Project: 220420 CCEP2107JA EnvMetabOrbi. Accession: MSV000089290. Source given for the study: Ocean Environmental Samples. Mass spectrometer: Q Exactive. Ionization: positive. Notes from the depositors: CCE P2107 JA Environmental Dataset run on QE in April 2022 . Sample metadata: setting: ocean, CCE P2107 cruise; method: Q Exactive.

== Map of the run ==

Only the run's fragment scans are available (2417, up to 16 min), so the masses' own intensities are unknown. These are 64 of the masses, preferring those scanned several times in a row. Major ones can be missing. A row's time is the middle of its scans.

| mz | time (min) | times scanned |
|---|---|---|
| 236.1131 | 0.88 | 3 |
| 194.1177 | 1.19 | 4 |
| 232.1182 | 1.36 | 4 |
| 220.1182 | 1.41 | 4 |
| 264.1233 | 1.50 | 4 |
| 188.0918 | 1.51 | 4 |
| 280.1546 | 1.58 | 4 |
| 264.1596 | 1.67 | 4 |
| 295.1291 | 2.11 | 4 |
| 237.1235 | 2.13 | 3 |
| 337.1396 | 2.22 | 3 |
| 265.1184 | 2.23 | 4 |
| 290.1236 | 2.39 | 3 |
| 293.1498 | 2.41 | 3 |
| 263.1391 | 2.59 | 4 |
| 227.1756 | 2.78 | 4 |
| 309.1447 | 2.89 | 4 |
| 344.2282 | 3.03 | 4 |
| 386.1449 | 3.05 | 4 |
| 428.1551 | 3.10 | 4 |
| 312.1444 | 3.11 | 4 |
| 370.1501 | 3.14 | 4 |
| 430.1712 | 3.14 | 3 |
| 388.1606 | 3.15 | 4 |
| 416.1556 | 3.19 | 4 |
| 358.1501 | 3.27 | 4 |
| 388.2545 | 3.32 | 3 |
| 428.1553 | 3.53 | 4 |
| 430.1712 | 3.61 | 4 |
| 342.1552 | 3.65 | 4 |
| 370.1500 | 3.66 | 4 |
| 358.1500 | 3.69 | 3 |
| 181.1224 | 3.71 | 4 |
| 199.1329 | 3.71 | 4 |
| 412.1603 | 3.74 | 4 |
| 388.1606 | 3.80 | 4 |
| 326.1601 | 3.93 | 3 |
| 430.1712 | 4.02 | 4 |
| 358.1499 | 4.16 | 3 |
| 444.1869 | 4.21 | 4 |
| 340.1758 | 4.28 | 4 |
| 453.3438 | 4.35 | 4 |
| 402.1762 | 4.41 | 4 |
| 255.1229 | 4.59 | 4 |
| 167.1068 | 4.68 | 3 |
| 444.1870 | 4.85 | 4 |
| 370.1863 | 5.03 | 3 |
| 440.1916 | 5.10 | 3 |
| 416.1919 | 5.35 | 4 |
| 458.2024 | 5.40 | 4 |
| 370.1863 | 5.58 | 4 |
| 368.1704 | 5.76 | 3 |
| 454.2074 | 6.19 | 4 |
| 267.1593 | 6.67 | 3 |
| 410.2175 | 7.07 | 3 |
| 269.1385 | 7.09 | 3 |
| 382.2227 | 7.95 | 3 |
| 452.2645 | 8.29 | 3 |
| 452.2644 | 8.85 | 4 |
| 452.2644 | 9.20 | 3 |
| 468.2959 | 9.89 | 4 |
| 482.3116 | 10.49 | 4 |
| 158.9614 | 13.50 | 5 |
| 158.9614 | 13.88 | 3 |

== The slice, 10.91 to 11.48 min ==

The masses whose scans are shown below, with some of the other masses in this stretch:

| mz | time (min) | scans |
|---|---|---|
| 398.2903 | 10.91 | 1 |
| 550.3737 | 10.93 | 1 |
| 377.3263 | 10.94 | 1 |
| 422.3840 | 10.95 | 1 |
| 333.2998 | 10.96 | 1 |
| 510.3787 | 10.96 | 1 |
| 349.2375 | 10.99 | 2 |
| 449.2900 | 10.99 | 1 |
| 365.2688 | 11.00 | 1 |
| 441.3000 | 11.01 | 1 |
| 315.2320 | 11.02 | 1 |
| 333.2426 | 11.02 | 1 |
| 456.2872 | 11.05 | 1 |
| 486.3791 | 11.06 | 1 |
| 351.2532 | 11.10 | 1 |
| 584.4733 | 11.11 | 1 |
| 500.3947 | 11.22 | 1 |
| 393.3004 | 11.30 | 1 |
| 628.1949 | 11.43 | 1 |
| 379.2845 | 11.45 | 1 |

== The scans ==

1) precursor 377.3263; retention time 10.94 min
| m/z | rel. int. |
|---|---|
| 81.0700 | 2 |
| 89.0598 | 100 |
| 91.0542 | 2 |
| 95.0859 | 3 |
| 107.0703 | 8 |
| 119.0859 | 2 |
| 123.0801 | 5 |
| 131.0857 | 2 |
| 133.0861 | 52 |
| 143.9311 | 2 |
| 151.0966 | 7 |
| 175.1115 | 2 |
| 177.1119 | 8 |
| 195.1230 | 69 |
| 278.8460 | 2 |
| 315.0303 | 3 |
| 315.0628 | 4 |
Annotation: C21H45O5+; most likely C21H44O5 as [M+H]+. No structure assigned. Confidence 0.97.
Assigned peaks: 107.0703 C4H11O3+; 123.0801 C8H11O+; 151.0966 C6H15O4+; 195.1230 C8H19O5+
Candidates for C21H44O5 [M+H]+, with the chance of each: 2-[2-[2-(2-tridecoxyethoxy)ethoxy]ethoxy]ethanol, CCCCCCCCCCCCCOCCOCCOCCOCCO, p=0.46; 2-[2-[2-[2-(11-methyldodecoxy)ethoxy]ethoxy]ethoxy]ethanol, CC(C)CCCCCCCCCCOCCOCCOCCOCCO, p=0.03; not listed, p=0.51

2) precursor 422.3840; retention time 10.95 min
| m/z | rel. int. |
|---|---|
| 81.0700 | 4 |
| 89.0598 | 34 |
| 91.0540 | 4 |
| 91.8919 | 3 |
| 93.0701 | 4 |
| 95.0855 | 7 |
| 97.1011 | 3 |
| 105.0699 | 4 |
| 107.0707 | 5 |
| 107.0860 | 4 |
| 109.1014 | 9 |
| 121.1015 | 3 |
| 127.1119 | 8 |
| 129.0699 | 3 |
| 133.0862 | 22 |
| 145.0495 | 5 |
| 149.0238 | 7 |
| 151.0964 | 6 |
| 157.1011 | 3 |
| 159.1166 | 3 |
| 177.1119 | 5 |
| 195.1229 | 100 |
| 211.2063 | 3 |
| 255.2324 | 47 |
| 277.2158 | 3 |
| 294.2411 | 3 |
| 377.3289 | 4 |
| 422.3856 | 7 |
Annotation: Tentatively 2-[2-[2-(2-pentadecoxyethoxy)ethoxy]ethoxy]ethanol, CCCCCCCCCCCCCCCOCCOCCOCCOCCO or a related isomer (C23H48O5, [M+NH4]+). Confidence 0.52.
Assigned peaks: 81.0700 C6H9+; 95.0855 C7H11+; 107.0707 C4H11O3+; 107.0860 C8H11+; 109.1014 C8H13+; 127.1119 C8H15O+; 151.0964 C6H15O4+; 195.1229 C8H19O5+; 422.3856 precursor

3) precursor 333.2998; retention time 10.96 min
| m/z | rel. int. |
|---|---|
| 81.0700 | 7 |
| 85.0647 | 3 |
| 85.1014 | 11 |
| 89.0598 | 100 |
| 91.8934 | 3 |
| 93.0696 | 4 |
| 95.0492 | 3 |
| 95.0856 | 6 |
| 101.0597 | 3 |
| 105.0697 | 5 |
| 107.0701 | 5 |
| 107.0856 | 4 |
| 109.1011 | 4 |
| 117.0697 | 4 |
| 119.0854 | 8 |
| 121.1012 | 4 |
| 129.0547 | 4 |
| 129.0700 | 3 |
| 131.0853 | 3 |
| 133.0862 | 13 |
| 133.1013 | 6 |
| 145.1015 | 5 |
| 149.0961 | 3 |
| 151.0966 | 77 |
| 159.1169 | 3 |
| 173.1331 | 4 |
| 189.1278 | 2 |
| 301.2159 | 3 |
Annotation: C19H41O4+; most likely C19H40O4 as [M+H]+. No structure assigned. Confidence 0.98.
Assigned peaks: 81.0700 C6H9+; 85.1014 C6H13+; 95.0856 C7H11+; 105.0697 C8H9+; 107.0701 C4H11O3+; 119.0854 C9H11+; 151.0966 C6H15O4+
Candidates for C19H40O4 [M+H]+, with the chance of each: 2-[2-(2-tridecoxyethoxy)ethoxy]ethanol, CCCCCCCCCCCCCOCCOCCOCCO, p=0.51; not listed, p=0.49

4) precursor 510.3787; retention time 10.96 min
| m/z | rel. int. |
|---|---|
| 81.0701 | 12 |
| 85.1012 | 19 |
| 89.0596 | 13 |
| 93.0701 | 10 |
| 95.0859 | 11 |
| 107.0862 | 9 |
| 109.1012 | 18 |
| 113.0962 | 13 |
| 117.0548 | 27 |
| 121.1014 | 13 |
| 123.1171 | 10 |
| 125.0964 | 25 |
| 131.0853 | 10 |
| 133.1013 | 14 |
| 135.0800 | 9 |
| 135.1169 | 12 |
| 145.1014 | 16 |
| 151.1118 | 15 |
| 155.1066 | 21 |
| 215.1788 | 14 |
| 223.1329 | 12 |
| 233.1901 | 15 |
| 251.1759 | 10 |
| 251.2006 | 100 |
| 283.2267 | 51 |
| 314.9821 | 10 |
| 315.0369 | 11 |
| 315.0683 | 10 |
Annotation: C29H52NO6+; most likely C29H48O6 as [M+NH4]+. No structure assigned. Confidence 0.89.
Assigned peaks: 81.0701 C6H9+; 85.1012 C6H13+; 93.0701 C7H9+; 95.0859 C7H11+; 107.0862 C8H11+; 109.1012 C8H13+; 113.0962 C7H13O+; 117.0548 C5H9O3+; 123.1171 C9H15+; 125.0964 C8H13O+; 135.0800 C9H11O+; 135.1169 C10H15+; 151.1118 C10H15O+; 155.1066 C9H15O2+; 215.1788 C16H23+; 223.1329 C13H19O3+; 233.1901 C16H25O+; 251.2006 C16H27O2+; 283.2267 C17H31O3+

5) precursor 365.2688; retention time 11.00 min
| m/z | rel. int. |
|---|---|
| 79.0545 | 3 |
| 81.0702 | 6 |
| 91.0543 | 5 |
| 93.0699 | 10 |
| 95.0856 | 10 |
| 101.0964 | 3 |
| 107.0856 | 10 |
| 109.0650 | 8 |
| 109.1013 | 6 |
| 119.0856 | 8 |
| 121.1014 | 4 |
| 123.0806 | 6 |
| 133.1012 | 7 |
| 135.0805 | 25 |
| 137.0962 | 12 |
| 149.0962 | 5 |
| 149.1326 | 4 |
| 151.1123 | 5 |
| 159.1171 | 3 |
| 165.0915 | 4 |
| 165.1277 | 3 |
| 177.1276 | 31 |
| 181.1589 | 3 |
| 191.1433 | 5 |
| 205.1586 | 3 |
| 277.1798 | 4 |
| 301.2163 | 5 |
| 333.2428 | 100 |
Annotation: Ion formula C22H37O4+; adduct and structure open. Confidence 1.00.
Assigned peaks: 81.0702 C6H9+; 91.0543 C7H7+; 93.0699 C7H9+; 95.0856 C7H11+; 107.0856 C8H11+; 109.0650 C7H9O+; 109.1013 C8H13+; 119.0856 C9H11+; 123.0806 C8H11O+; 135.0805 C9H11O+; 137.0962 C9H13O+; 151.1123 C10H15O+; 177.1276 C12H17O+; 191.1433 C13H19O+; 301.2163 C20H29O2+; 333.2428 C21H33O3+

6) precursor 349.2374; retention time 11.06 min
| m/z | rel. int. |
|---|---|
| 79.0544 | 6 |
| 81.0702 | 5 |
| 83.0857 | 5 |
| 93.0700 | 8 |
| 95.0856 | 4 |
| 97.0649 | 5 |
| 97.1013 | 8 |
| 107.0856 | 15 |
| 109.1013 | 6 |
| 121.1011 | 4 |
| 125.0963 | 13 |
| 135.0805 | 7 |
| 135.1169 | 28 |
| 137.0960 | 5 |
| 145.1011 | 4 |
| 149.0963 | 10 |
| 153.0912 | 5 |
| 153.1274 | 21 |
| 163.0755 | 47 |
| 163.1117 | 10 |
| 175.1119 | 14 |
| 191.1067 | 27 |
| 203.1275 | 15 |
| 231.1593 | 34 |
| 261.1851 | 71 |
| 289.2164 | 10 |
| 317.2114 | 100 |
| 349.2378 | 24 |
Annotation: C21H33O4+; most likely C21H32O4 as [M+H]+. No structure assigned. Confidence 0.90.
Assigned peaks: 79.0544 C6H7+; 81.0702 C6H9+; 83.0857 C6H11+; 93.0700 C7H9+; 97.0649 C6H9O+; 97.1013 C7H13+; 107.0856 C8H11+; 109.1013 C8H13+; 125.0963 C8H13O+; 135.0805 C9H11O+; 135.1169 C10H15+; 137.0960 C9H13O+; 153.0912 C9H13O2+; 153.1274 C10H17O+; 163.0755 C10H11O2+; 163.1117 C11H15O+; 175.1119 C12H15O+; 191.1067 C12H15O2+; 203.1275 C10H19O4+; 231.1593 C12H23O4+; 261.1851 C17H25O2+; 289.2164 C19H29O2+; 317.2114 C20H29O3+; 349.2378 precursor

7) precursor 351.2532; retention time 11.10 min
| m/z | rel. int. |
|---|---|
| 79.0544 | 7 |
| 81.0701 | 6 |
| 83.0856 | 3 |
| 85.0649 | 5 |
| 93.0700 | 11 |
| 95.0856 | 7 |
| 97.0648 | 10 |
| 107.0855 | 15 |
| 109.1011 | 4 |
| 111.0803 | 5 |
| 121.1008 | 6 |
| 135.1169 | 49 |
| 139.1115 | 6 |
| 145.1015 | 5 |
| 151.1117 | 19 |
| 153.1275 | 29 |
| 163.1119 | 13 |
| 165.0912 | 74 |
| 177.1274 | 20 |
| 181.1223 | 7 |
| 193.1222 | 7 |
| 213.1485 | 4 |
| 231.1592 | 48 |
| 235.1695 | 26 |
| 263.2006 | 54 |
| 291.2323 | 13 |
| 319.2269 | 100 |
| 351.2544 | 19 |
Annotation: C21H35O4+; most likely C21H34O4 as [M+H]+. No structure assigned. Confidence 0.89.
Assigned peaks: 79.0544 C6H7+; 81.0701 C6H9+; 85.0649 C5H9O+; 93.0700 C7H9+; 95.0856 C7H11+; 97.0648 C6H9O+; 107.0855 C8H11+; 111.0803 C7H11O+; 135.1169 C10H15+; 139.1115 C9H15O+; 151.1117 C10H15O+; 153.1275 C10H17O+; 163.1119 C11H15O+; 165.0912 C10H13O2+; 177.1274 C12H17O+; 181.1223 C11H17O2+; 193.1222 C12H17O2+; 231.1592 C12H23O4+; 235.1695 C15H23O2+; 263.2006 C17H27O2+; 291.2323 C19H31O2+; 319.2269 C20H31O3+; 351.2544 precursor

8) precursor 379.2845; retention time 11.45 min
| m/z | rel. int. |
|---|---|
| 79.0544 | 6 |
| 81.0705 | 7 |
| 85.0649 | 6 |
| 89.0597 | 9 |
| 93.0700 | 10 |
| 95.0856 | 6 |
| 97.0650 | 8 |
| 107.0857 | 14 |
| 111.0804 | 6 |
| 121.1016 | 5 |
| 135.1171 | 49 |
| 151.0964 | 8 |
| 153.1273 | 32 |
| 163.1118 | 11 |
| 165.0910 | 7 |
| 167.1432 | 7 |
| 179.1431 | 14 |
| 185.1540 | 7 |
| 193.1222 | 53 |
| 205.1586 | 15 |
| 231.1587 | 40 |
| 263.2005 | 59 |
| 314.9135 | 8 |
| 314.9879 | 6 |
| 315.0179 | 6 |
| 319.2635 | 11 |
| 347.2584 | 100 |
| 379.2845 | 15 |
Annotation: Ion formula C23H39O4+; adduct and structure open. Confidence 0.96.
Assigned peaks: 79.0544 C6H7+; 81.0705 C6H9+; 85.0649 C5H9O+; 93.0700 C7H9+; 95.0856 C7H11+; 97.0650 C6H9O+; 107.0857 C8H11+; 111.0804 C7H11O+; 135.1171 C10H15+; 151.0964 C6H15O4+; 153.1273 C10H17O+; 163.1118 C11H15O+; 165.0910 C10H13O2+; 167.1432 C11H19O+; 179.1431 C12H19O+; 185.1540 C11H21O2+; 193.1222 C12H17O2+; 205.1586 C14H21O+; 231.1587 C12H23O4+; 263.2005 C17H27O2+; 319.2635 C21H35O2+; 347.2584 C22H35O3+; 379.2845 precursor

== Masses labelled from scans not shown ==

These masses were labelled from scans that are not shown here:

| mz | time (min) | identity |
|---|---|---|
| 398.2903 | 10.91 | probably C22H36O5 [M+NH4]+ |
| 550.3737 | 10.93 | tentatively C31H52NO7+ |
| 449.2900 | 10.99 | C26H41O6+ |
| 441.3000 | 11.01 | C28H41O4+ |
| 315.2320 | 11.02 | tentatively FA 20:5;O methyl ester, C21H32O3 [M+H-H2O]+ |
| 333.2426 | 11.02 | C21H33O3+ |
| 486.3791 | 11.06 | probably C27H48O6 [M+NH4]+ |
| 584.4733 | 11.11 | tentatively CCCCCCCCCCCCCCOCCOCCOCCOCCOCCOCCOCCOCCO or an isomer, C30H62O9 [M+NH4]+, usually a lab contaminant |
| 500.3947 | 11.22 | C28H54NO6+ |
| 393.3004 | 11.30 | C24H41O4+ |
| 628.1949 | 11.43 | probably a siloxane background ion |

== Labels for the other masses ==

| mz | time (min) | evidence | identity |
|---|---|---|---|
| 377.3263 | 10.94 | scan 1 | probably C21H44O5 [M+H]+ |
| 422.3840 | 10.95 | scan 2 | tentatively 2-[2-[2-(2-pentadecoxyethoxy)ethoxy]ethoxy]ethanol or an isomer, C23H48O5 [M+NH4]+, usually a lab contaminant |
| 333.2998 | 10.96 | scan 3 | probably C19H40O4 [M+H]+ |
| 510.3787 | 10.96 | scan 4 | probably C29H48O6 [M+NH4]+ |
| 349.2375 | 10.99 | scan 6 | probably C21H32O4 [M+H]+ |
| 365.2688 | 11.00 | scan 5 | C22H37O4+ |
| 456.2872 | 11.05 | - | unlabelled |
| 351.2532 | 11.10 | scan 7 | probably C21H34O4 [M+H]+ |
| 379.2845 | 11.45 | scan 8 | C23H39O4+ |